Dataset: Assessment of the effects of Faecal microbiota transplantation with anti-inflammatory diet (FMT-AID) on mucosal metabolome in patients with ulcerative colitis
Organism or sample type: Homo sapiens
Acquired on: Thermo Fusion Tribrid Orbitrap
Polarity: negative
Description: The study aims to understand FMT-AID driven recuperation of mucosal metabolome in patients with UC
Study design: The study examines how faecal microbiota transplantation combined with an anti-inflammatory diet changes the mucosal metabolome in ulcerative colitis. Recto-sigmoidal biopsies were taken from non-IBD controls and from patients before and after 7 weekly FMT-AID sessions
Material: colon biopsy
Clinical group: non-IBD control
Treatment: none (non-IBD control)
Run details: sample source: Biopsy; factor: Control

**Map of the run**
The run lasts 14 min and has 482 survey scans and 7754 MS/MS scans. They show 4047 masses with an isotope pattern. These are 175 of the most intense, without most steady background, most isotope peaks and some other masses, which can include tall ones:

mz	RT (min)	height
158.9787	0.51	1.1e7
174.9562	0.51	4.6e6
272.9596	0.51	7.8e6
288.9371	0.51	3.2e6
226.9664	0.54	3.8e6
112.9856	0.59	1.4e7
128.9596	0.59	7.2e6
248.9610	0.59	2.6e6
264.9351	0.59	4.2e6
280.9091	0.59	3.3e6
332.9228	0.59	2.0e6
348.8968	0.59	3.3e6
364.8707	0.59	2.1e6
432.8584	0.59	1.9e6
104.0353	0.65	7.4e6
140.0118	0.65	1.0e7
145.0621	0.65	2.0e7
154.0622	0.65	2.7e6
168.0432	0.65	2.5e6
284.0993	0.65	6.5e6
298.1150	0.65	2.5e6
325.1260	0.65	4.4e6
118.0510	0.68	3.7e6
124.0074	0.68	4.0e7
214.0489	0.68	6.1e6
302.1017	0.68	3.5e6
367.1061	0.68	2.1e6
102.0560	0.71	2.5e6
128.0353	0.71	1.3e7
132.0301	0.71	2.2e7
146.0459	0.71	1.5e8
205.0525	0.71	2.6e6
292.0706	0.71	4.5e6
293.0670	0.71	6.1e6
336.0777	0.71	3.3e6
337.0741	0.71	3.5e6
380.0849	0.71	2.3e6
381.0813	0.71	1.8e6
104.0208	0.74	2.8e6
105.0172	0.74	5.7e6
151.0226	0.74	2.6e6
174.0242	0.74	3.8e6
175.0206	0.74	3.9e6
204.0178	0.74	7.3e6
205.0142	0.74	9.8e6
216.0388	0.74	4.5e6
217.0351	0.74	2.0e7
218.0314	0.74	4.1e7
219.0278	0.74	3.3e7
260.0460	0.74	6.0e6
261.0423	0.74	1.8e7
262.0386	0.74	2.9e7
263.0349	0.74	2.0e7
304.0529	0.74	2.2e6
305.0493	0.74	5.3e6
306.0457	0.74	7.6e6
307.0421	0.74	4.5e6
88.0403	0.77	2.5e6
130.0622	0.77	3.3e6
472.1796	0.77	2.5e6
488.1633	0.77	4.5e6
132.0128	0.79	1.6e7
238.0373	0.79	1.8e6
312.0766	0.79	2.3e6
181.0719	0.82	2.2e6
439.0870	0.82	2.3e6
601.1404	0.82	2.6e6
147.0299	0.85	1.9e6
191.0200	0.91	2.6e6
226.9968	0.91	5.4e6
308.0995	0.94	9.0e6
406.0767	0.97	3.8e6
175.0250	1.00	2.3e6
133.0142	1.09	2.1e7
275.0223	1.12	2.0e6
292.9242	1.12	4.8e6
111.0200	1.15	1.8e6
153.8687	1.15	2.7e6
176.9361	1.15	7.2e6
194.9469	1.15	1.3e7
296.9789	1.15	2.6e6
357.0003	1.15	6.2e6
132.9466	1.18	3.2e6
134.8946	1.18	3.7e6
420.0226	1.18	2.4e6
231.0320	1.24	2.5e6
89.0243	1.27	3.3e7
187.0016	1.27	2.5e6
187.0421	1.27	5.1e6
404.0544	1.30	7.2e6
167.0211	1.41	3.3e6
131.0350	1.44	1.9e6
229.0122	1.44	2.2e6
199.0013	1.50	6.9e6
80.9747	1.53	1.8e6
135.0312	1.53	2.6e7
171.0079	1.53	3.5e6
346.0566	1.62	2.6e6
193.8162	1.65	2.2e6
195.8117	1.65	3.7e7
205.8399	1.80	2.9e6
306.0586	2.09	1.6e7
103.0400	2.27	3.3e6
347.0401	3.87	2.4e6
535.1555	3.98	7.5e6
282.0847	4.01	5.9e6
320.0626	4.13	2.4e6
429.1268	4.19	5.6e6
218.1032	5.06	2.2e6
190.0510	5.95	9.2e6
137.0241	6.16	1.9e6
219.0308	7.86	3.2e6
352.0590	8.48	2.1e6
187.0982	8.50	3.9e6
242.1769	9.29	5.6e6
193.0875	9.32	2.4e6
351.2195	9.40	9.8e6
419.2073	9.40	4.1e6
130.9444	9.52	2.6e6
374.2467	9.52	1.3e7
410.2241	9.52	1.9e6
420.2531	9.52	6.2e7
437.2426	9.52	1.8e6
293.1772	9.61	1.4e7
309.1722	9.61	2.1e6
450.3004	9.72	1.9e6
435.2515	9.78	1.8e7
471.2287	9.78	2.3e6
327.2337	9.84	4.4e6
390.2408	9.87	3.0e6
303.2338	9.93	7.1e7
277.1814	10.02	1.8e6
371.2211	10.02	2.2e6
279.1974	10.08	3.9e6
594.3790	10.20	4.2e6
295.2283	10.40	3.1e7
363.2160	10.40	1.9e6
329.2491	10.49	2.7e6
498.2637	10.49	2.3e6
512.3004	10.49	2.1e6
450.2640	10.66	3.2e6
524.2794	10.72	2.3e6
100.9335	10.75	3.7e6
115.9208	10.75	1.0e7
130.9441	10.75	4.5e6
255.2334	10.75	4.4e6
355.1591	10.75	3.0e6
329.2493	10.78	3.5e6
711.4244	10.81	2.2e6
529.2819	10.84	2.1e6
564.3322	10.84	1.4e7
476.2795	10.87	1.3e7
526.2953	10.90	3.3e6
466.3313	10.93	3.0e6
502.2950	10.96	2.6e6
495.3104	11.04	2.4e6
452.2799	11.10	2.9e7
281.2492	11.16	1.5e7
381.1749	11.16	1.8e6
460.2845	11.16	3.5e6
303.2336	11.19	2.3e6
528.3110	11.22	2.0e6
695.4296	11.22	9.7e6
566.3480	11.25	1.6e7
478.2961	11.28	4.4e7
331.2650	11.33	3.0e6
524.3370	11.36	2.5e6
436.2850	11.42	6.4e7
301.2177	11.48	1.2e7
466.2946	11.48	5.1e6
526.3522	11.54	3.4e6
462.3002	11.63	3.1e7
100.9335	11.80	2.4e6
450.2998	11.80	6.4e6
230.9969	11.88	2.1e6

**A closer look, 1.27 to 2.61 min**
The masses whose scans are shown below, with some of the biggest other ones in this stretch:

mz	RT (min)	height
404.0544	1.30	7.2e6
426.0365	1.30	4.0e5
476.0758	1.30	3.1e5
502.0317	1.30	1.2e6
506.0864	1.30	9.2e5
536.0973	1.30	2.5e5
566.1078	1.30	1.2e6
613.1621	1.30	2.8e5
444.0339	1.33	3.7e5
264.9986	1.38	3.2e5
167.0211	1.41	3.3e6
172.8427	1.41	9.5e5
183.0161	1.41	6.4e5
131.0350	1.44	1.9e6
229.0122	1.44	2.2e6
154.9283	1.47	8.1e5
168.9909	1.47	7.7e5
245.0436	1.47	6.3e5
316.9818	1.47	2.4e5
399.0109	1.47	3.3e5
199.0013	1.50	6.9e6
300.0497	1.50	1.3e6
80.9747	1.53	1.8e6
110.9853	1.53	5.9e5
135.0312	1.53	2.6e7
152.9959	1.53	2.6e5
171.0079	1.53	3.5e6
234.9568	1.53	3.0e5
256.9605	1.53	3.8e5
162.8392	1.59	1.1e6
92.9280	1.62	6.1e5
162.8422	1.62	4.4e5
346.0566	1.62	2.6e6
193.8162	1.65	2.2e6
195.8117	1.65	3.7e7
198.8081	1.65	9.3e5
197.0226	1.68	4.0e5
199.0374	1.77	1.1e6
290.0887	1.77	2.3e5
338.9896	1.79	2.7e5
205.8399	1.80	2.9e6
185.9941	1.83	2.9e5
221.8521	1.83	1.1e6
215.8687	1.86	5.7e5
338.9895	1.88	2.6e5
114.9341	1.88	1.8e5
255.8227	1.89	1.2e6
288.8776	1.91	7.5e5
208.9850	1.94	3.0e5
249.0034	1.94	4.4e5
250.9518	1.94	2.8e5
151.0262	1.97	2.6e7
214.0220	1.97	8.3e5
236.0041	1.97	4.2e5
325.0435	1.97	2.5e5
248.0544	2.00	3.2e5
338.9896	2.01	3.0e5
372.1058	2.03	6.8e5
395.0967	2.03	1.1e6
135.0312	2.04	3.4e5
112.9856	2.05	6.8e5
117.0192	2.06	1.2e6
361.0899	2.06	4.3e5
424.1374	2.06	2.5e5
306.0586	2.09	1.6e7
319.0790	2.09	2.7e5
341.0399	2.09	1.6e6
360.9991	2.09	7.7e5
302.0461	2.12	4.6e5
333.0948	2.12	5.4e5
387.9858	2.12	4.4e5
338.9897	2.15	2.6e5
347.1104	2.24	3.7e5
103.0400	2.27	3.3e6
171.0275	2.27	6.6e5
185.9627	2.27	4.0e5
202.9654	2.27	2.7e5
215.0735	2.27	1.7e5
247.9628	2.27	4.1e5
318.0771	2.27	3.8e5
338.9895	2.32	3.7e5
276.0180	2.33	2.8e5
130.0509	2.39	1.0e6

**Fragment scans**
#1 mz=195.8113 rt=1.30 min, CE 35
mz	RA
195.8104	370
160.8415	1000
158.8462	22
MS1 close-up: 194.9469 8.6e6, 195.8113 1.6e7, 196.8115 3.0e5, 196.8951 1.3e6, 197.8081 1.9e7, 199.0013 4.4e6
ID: Reads as inorganic or metal-containing ion. Estimated probability 0.80.

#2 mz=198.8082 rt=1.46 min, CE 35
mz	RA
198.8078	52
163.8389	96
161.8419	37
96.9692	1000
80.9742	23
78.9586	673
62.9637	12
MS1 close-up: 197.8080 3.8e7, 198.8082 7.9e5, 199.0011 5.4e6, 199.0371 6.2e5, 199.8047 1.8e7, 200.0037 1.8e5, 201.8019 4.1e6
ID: Reads as inorganic or metal-containing ion. Estimated probability 0.80. The spectrum may be mixed.

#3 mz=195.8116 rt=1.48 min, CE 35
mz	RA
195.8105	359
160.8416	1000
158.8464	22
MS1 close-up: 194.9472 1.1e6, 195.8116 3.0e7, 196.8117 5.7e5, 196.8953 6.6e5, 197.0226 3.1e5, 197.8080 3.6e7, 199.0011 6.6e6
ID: Reads as inorganic or metal-containing ion. Estimated probability 0.80.

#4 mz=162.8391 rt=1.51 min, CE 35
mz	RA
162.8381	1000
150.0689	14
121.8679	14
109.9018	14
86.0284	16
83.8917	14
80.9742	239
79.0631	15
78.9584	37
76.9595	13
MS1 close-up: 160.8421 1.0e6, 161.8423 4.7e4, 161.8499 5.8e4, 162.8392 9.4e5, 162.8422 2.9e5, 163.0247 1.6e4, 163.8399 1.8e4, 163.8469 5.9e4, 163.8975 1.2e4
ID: Reads as inorganic or metal-containing ion. Estimated probability 0.65.

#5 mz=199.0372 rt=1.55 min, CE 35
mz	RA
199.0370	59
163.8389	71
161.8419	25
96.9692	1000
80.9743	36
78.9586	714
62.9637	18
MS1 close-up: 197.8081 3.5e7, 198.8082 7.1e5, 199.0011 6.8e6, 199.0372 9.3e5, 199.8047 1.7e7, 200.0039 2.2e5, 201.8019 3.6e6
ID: C5H12O6P-; most likely C5H13O6P as [M-H]-. No structure assigned. Estimated probability 0.90. The spectrum may be mixed.
Candidates for C5H13O6P [M-H]-, with the chance of each: [(2R,3S)-2,3,4-trihydroxypentyl] dihydrogen phosphite, CC(O)C(O)C(O)COP(O)O: 9%; OCC(CO)(CO)COP(O)O: 4%; other: 87%
Peaks: 199.0370 C5H12O6P- (precursor); 96.9692 H2O4P-; 78.9586 O3P-

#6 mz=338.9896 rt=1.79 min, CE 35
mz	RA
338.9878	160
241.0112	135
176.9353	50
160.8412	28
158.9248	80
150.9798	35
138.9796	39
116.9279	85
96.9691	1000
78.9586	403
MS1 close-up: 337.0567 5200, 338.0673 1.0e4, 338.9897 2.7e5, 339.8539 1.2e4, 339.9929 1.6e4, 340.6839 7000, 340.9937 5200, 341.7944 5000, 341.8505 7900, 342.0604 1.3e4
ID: C6H13O12P2-; most likely C6H14O12P2 as [M-H]-. No structure assigned. Estimated probability 0.99.
Peaks: 338.9878 C6H13O12P2- (precursor); 241.0112 C6H10O8P-; 96.9691 H2O4P-; 78.9586 O3P-

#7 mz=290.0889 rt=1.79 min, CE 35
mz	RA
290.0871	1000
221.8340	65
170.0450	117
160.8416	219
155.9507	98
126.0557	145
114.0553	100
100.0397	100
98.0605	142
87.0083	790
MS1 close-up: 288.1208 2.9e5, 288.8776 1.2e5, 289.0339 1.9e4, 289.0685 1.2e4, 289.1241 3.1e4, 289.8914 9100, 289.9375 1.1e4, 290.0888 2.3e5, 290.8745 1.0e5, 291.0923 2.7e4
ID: C11H16NO8-; most likely C11H17NO8 as [M-H]-. No structure assigned. Estimated probability 0.99.
Candidates for C11H17NO8 [M-H]-, with the chance of each: 5-N-Acetyl-2-deoxy-2,3-didehydro-neuraminic acid, CC(=O)NC1C(O)C=C(C(=O)O)OC1C(O)C(O)CO: 27%; N-acetyl-2,7-anhydro-alpha-neuraminic acid, CC(=O)NC1C(O)CC2(C(=O)O)OC(C(O)CO)C1O2: 6%; CC(=O)NC1C(O)CC(O)(C(=O)O)OC1C(O)C=CO (in silico): 3%; COC1(C(=O)O)CC(O)C(NC(C)=O)C(C(O)C=O)O1: 3%; other: 61%
Peaks: 290.0871 C11H16NO8- (precursor); 170.0450 C7H8NO4-; 126.0557 C6H8NO2-; 114.0553 C5H8NO2-; 100.0397 C4H6NO2-; 98.0605 C5H8NO-; 87.0083 C3H3O3-

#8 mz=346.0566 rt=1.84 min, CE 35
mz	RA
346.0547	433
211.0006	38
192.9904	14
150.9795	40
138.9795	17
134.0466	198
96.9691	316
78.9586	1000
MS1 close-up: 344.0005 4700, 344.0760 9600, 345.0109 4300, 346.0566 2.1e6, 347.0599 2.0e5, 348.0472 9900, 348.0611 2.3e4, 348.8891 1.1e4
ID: Putatively adenosine 5'-monophosphate (C10H14N5O7P, [M-H]-): Nc1ncnc2c1ncn2C1OC(COP(=O)(O)O)C(O)C1O Ambiguous: 3'-AMP (Nc1ncnc2c1ncn2C1OC(CO)C(OP(=O)(O)O)C1O) fits too.
Peaks: 346.0547 C10H13N5O7P- (precursor); 150.9795 C3H4O5P-; 138.9795 C2H4O5P-; 134.0466 C5H4N5-; 96.9691 H2O4P-; 78.9586 O3P-

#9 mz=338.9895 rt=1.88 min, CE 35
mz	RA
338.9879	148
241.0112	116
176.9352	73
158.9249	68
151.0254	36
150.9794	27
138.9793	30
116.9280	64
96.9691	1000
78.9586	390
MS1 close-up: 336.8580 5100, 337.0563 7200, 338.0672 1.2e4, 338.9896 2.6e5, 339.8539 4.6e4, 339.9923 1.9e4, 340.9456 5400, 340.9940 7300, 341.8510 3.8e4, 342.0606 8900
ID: C6H13O12P2-; most likely C6H14O12P2 as [M-H]-. No structure assigned. Estimated probability 0.99.
Peaks: 338.9879 C6H13O12P2- (precursor); 241.0112 C6H10O8P-; 96.9691 H2O4P-; 78.9586 O3P-

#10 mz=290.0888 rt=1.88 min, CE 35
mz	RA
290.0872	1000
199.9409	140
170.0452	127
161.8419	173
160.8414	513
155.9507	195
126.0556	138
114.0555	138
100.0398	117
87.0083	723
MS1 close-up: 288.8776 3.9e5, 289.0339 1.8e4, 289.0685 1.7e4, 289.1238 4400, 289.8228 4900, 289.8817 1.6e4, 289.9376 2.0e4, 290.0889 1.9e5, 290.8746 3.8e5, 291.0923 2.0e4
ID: C11H16NO8-; most likely C11H17NO8 as [M-H]-. No structure assigned. Estimated probability 0.99.
Candidates for C11H17NO8 [M-H]-, with the chance of each: 5-N-Acetyl-2-deoxy-2,3-didehydro-neuraminic acid, CC(=O)NC1C(O)C=C(C(=O)O)OC1C(O)C(O)CO: 27%; N-acetyl-2,7-anhydro-alpha-neuraminic acid, CC(=O)NC1C(O)CC2(C(=O)O)OC(C(O)CO)C1O2: 6%; CC(=O)NC1C(O)CC(O)(C(=O)O)OC1C(O)C=CO (in silico): 3%; COC1(C(=O)O)CC(O)C(NC(C)=O)C(C(O)C=O)O1: 3%; other: 61%
Peaks: 290.0872 C11H16NO8- (precursor); 170.0452 C7H8NO4-; 126.0556 C6H8NO2-; 114.0555 C5H8NO2-; 100.0398 C4H6NO2-; 87.0083 C3H3O3-

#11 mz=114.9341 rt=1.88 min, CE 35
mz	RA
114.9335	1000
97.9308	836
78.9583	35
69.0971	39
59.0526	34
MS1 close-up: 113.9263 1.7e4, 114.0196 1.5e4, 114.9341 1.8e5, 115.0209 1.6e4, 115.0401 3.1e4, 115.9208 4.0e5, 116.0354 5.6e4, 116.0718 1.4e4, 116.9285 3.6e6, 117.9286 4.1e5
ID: Reads as inorganic or metal-containing ion. Estimated probability 0.65.

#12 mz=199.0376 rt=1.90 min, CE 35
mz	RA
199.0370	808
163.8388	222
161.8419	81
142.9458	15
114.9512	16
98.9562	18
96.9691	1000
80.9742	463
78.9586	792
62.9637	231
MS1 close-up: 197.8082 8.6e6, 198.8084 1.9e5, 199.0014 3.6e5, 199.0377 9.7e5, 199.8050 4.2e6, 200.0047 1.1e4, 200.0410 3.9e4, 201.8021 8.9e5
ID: C5H12O6P-; most likely C5H13O6P as [M-H]-. No structure assigned. Estimated probability 0.93.
Candidates for C5H13O6P [M-H]-, with the chance of each: [(2R,3S)-2,3,4-trihydroxypentyl] dihydrogen phosphite, CC(O)C(O)C(O)COP(O)O: 10%; OCC(CO)(CO)COP(O)O: 4%; other: 86%
Peaks: 199.0370 C5H12O6P- (precursor); 96.9691 H2O4P-; 80.9742 H2O3P-; 78.9586 O3P-

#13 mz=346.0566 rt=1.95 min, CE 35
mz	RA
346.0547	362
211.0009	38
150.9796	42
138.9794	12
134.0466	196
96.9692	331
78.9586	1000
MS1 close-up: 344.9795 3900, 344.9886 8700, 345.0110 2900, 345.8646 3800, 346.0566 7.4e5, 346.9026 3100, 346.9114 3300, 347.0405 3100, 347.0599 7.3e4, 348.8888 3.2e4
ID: [M-H]- of adenosine 5'-monophosphate (C10H14N5O7P); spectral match. c12ncn(C3OC(COP(=O)(O)O)C(O)C3O)c1ncnc2N Could also be 2'-Deoxyguanosine 5'-monophosphate (Nc1nc(=O)c2ncn(C3CC(O)C(COP(=O)(O)O)O3)c2[nH]1).
Peaks: 346.0547 C10H13N5O7P- (precursor); 150.9796 C3H4O5P-; 138.9794 C2H4O5P-; 134.0466 C5H4N5-; 96.9692 H2O4P-; 78.9586 O3P-

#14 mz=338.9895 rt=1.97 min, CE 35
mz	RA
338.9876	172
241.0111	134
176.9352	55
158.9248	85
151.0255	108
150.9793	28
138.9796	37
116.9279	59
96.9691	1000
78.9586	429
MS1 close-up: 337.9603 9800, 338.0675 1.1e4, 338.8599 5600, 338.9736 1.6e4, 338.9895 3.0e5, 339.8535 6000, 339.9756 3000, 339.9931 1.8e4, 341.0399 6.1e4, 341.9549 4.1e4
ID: C6H13O12P2-; most likely C6H14O12P2 as [M-H]-. No structure assigned. Estimated probability 0.99. Class: Organooxygen compounds.
Peaks: 338.9876 C6H13O12P2- (precursor); 241.0111 C6H10O8P-; 96.9691 H2O4P-; 78.9586 O3P-

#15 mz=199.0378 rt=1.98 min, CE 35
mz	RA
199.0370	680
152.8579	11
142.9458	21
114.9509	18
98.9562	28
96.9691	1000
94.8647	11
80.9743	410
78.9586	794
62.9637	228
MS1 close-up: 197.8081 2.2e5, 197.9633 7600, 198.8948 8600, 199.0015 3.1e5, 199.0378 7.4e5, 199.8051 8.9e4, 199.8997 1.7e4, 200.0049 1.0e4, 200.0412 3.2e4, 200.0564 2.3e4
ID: The ion is C5H12O6P-. Estimated probability 1.00.
Peaks: 199.0370 C5H12O6P- (precursor); 96.9691 H2O4P-; 80.9743 H2O3P-; 78.9586 O3P-

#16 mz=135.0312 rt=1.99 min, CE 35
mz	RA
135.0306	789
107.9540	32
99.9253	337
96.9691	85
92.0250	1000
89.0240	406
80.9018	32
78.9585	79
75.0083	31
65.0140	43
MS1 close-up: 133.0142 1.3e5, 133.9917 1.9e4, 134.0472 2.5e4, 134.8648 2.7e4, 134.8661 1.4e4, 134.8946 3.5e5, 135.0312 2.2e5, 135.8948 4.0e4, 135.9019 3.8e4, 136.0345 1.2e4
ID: The ion is C5H3N4O-. Estimated probability 0.99.
Peaks: 135.0306 C5H3N4O- (precursor); 92.0250 C4H2N3-; 65.0140 C3HN2-

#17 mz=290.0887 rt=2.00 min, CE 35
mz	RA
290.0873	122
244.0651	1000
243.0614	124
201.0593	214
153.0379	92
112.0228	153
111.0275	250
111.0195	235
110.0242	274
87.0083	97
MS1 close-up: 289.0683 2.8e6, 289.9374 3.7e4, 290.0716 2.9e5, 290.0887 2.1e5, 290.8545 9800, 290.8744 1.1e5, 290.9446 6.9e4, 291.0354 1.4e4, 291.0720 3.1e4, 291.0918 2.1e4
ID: Tentative composition C11H16NO8-. Much of the strong signal is not assigned to this ion. The spectrum may be mixed.

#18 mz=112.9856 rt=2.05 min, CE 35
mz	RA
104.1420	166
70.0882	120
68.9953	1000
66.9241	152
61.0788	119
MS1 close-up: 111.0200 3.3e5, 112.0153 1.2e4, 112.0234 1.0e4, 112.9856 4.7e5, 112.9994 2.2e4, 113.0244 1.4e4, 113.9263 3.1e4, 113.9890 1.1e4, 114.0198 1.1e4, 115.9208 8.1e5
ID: C2F3O2-; most likely C2HF3O2 as [M-H]-. No structure assigned. Estimated probability 0.95. Class: Carboxylic acids and derivatives.
Candidates for C2HF3O2 [M-H]-, with the chance of each: Trifluoroacetic acid, O=C(O)C(F)(F)F: 49%; 2,2-difluoro-2-hydroxyacetyl fluoride, O=C(F)C(O)(F)F: 9%; difluoromethyl carbonofluoridate, O=C(F)OC(F)F: 5%; other: 37%
Peaks: 68.9953 CF3-

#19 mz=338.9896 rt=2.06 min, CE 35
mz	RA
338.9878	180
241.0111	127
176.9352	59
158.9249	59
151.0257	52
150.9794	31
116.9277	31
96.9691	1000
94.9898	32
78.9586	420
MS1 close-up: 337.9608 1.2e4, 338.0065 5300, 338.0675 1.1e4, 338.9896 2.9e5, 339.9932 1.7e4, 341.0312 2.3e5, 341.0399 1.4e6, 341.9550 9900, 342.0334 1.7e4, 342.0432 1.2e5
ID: C6H13O12P2-; most likely C6H14O12P2 as [M-H]-. No structure assigned. Estimated probability 0.99. Class: Organooxygen compounds.
Peaks: 338.9878 C6H13O12P2- (precursor); 241.0111 C6H10O8P-; 96.9691 H2O4P-; 78.9586 O3P-

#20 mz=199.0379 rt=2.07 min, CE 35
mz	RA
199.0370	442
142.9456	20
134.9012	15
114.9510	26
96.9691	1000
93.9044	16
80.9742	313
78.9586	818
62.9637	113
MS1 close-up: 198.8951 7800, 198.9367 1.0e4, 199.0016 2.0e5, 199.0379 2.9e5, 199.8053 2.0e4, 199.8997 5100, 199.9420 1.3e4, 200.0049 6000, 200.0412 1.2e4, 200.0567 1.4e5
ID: The ion is C5H12O6P-. Estimated probability 1.00.
Peaks: 199.0370 C5H12O6P- (precursor); 96.9691 H2O4P-; 80.9742 H2O3P-; 78.9586 O3P-

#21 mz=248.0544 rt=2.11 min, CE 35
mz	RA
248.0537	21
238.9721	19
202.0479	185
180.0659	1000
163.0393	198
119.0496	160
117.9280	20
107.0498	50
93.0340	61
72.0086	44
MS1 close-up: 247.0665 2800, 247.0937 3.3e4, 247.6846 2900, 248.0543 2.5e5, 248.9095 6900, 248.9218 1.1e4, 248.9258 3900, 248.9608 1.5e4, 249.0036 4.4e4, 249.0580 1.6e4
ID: The ion is C10H11NNaO5-. Estimated probability 0.98. Class: Carboxylic acids and derivatives. This ion alone may not settle the call.
Peaks: 248.0537 C10H11NNaO5- (precursor); 202.0479 C9H9NNaO3-; 180.0659 C9H10NO3-; 163.0393 C9H7O3-; 119.0496 C8H7O-; 107.0498 C7H7O-; 93.0340 C6H5O-; 72.0086 C2H2NO2-

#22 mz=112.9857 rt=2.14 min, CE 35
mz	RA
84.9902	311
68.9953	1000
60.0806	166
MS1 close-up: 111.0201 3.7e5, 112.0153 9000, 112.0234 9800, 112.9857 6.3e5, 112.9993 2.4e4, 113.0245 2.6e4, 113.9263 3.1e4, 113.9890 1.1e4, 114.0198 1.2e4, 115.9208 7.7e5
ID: C2F3O2-; most likely C2HF3O2 as [M-H]-. No structure assigned. Estimated probability 0.98.
Candidates for C2HF3O2 [M-H]-, with the chance of each: Trifluoroacetic acid, O=C(O)C(F)(F)F: 41%; 2,2-difluoro-2-hydroxyacetyl fluoride, O=C(F)C(O)(F)F: 23%; difluoromethyl carbonofluoridate, O=C(F)OC(F)F: 3%; other: 33%
Peaks: 84.9902 CF3O-; 68.9953 CF3-

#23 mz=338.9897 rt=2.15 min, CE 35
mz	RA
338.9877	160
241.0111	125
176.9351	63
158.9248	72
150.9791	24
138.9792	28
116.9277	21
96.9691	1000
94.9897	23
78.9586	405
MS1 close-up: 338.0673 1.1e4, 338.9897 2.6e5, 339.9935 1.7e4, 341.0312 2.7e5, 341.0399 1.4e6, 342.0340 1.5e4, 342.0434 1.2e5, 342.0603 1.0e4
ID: C6H13O12P2-; most likely C6H14O12P2 as [M-H]-. No structure assigned. Estimated probability 0.99. Class: Organooxygen compounds.
Peaks: 338.9877 C6H13O12P2- (precursor); 241.0111 C6H10O8P-; 96.9691 H2O4P-; 78.9586 O3P-

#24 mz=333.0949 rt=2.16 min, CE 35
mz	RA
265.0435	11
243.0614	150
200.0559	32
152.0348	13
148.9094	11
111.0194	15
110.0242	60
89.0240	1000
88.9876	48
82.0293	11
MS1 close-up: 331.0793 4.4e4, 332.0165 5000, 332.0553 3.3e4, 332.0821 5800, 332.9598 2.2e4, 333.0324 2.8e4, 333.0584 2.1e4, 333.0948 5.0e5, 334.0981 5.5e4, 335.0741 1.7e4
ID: Tentative composition C12H17N2O9-. Estimated probability 0.60.
Peaks: 243.0614 C9H11N2O6-; 110.0242 C5H4NO2-; 89.0240 C3H5O3-; 88.9876 C2HO4-

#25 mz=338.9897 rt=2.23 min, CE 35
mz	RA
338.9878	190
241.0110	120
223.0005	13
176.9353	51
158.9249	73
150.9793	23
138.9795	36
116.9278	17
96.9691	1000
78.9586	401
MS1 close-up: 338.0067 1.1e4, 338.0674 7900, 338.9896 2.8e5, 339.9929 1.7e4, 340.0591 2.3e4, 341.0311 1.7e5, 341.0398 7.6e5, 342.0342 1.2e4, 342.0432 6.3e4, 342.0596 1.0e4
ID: C6H13O12P2-; most likely C6H14O12P2 as [M-H]-. No structure assigned. Estimated probability 0.99. Class: Organooxygen compounds.
Peaks: 338.9878 C6H13O12P2- (precursor); 241.0110 C6H10O8P-; 96.9691 H2O4P-; 78.9586 O3P-

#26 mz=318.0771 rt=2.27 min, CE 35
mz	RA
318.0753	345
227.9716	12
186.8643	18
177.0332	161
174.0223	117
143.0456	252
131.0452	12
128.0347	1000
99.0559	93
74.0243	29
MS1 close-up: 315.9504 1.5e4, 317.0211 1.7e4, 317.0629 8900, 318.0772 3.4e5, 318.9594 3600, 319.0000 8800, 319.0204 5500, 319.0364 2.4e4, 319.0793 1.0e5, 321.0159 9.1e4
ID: Tentatively NC(CSCN1C(=O)CCC1C(=O)O)C(=O)NCC(=O)O or a related isomer (C11H17N3O6S, [M-H]-). Estimated probability 0.57. Class: Carboxylic acids and derivatives.
Peaks: 318.0753 C11H16N3O6S- (precursor); 177.0332 C5H9N2O3S-; 174.0223 C6H8NO3S-; 143.0456 C5H7N2O3-; 128.0347 C5H6NO3-; 99.0559 C4H7N2O-

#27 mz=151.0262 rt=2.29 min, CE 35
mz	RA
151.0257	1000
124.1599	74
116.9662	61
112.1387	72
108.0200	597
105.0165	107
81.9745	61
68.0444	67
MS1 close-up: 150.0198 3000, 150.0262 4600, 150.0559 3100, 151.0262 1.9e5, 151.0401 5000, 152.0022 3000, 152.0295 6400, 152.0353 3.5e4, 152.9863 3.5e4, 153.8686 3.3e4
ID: The ion is C5H3N4O2-. Estimated probability 0.98.
Peaks: 151.0257 C5H3N4O2- (precursor); 108.0200 C4H2N3O-

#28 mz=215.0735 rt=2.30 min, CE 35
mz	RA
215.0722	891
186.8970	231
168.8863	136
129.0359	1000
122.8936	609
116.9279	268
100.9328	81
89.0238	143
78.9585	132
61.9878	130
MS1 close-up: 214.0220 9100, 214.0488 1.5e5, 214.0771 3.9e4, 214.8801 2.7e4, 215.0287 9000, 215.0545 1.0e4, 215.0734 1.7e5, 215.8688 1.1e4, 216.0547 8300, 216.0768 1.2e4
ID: No confident match or formula.

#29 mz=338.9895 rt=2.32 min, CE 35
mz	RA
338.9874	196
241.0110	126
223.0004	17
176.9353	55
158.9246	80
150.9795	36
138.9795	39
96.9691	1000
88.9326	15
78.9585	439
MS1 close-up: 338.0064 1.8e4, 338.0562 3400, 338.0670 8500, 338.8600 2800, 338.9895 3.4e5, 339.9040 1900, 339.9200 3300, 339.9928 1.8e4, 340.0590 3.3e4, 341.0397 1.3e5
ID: C6H13O12P2-; most likely C6H14O12P2 as [M-H]-. No structure assigned. Estimated probability 0.99. Class: Organooxygen compounds.
Peaks: 338.9874 C6H13O12P2- (precursor); 241.0110 C6H10O8P-; 96.9691 H2O4P-; 78.9585 O3P-

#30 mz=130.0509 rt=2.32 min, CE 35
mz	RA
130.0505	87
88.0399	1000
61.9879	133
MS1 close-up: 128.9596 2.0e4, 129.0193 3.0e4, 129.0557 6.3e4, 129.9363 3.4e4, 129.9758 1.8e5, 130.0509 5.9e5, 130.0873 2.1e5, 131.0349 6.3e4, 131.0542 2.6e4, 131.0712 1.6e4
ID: The ion is C5H8NO3-. Estimated probability 0.99.
Peaks: 130.0505 C5H8NO3- (precursor); 88.0399 C3H6NO2-

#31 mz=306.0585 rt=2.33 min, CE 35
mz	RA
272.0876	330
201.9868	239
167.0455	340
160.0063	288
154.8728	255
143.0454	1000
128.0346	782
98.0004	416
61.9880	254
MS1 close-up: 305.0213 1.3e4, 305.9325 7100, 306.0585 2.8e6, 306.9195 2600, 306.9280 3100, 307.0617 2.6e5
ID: The ion is best explained as C9H12N3O9-.
Peaks: 167.0455 C7H7N2O3-; 143.0454 C5H7N2O3-; 128.0346 C5H6NO3-; 98.0004 C4H2O3-•

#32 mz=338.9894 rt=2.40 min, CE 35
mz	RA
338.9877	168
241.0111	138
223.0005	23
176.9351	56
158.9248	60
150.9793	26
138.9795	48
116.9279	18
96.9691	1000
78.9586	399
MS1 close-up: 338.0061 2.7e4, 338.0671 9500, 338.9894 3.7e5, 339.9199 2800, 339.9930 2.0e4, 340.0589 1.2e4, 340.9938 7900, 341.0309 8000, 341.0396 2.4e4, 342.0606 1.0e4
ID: C6H13O12P2-; most likely C6H14O12P2 as [M-H]-. No structure assigned. Estimated probability 0.99. Class: Organooxygen compounds.
Peaks: 338.9877 C6H13O12P2- (precursor); 241.0111 C6H10O8P-; 138.9795 C2H4O5P-; 96.9691 H2O4P-; 78.9586 O3P-

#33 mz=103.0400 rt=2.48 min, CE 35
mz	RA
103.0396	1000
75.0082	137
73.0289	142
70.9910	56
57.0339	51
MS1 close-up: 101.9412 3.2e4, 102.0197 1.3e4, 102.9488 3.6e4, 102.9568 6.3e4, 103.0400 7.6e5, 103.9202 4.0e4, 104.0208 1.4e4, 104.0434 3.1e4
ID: The ion is C4H7O3-. Estimated probability 0.99.
Peaks: 103.0396 C4H7O3- (precursor); 75.0082 C2H3O3-; 73.0289 C3H5O2-; 57.0339 C3H5O-

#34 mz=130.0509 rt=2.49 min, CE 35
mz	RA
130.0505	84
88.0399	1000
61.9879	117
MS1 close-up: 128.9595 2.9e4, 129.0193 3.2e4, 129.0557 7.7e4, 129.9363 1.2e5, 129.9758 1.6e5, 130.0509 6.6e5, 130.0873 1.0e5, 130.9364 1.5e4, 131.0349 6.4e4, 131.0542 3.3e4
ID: The ion is C5H8NO3-. Estimated probability 0.99. Class: Carboxylic acids and derivatives.
Peaks: 130.0505 C5H8NO3- (precursor); 88.0399 C3H6NO2-

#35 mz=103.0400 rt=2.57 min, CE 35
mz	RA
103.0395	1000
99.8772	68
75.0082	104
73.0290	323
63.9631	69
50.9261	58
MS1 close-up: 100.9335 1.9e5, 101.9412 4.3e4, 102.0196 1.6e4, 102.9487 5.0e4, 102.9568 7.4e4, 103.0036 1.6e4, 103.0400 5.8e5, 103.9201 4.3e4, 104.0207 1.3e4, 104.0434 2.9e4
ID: The ion is C4H7O3-. Estimated probability 1.00.
Peaks: 103.0395 C4H7O3- (precursor); 75.0082 C2H3O3-; 73.0290 C3H5O2-

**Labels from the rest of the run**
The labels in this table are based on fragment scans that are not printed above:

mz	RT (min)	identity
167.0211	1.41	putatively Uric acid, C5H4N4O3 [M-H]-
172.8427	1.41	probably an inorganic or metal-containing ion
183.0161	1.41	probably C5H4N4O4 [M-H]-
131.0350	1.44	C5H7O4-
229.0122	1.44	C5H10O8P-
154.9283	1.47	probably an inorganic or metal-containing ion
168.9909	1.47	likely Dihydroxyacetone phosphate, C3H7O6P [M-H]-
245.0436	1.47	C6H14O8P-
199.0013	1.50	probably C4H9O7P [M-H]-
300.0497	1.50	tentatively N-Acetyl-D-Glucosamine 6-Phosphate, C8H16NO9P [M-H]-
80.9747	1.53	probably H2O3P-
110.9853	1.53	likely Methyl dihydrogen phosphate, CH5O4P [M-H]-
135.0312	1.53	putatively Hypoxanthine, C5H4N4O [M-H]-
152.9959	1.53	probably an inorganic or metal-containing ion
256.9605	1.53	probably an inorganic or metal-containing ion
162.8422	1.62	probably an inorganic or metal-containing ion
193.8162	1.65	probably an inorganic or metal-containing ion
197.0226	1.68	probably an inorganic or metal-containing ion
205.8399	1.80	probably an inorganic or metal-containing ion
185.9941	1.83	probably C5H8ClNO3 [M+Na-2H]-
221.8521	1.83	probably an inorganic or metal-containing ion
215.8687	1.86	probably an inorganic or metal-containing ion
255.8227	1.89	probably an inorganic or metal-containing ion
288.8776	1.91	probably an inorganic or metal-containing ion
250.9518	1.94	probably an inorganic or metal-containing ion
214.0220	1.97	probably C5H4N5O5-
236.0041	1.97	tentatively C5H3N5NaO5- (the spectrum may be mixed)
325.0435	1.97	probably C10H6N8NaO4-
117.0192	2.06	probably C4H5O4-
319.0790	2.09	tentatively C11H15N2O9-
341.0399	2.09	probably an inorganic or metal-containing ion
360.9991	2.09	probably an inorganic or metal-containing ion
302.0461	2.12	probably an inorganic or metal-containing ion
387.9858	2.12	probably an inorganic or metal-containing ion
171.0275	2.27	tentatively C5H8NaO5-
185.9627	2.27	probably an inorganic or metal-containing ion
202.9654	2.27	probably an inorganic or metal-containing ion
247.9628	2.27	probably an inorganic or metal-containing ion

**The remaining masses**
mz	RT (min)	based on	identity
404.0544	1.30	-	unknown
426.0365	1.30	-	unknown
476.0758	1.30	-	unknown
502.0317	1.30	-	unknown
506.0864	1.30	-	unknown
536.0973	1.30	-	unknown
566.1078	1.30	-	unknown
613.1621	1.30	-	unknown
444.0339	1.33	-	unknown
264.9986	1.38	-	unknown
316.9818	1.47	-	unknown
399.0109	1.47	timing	probably [2M-H]- of the molecule that gives 199.0013 (C4H9O7P)
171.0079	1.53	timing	probably [M+Cl]- of the molecule that gives 135.0312 (putatively Hypoxanthine)
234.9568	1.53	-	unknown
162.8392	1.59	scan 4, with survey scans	probably an isotope peak of 160.8421
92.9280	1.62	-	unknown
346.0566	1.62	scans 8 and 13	putatively adenosine 5'-monophosphate or an isomer, C10H14N5O7P [M-H]-
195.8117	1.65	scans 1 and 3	probably an inorganic or metal-containing ion
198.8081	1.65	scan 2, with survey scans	probably an isotope peak of 197.8080
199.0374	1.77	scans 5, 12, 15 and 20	probably C5H13O6P [M-H]- (the spectrum may be mixed)
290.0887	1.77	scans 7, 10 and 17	probably C11H17NO8 [M-H]-
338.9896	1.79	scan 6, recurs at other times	probably C6H14O12P2 [M-H]- (perhaps background, or a peak's tail)
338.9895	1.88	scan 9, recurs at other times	probably C6H14O12P2 [M-H]- (perhaps background, or a peak's tail)
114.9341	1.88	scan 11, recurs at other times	probably an inorganic or metal-containing ion (perhaps background, or a peak's tail)
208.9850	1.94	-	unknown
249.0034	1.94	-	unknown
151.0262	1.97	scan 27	C5H3N4O2-
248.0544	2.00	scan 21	probably C10H11NNaO5-
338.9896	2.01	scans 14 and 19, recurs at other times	probably C6H14O12P2 [M-H]- (perhaps background, or a peak's tail)
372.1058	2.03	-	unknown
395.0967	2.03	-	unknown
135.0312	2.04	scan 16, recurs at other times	C5H3N4O- (perhaps background, or a peak's tail)
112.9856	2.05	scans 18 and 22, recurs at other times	probably C2HF3O2 [M-H]- (perhaps background, or a peak's tail)
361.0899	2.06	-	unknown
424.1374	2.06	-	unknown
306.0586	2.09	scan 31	C9H12N3O9-
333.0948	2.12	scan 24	tentatively C12H17N2O9-
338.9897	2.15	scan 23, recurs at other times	probably C6H14O12P2 [M-H]- (perhaps background, or a peak's tail)
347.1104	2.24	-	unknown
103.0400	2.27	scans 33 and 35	C4H7O3-
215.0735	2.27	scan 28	unknown
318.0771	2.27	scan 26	tentatively NC(CSCN1C(=O)CCC1C(=O)O)C(=O)NCC(=O)O or an isomer, C11H17N3O6S [M-H]-
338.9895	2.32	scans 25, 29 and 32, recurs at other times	probably C6H14O12P2 [M-H]- (perhaps background, or a peak's tail)
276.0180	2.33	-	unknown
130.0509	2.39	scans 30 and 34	C5H8NO3-

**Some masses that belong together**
- At 1.50 min, 2 masses probably come from one molecule, C4H9O7P: 199.0013 [M-H]- and 399.0109 [2M-H]-.
- At 1.53 min, 2 masses probably come from one molecule, putatively Hypoxanthine (C5H4N4O): 135.0312 [M-H]- and 171.0079 [M+Cl]-.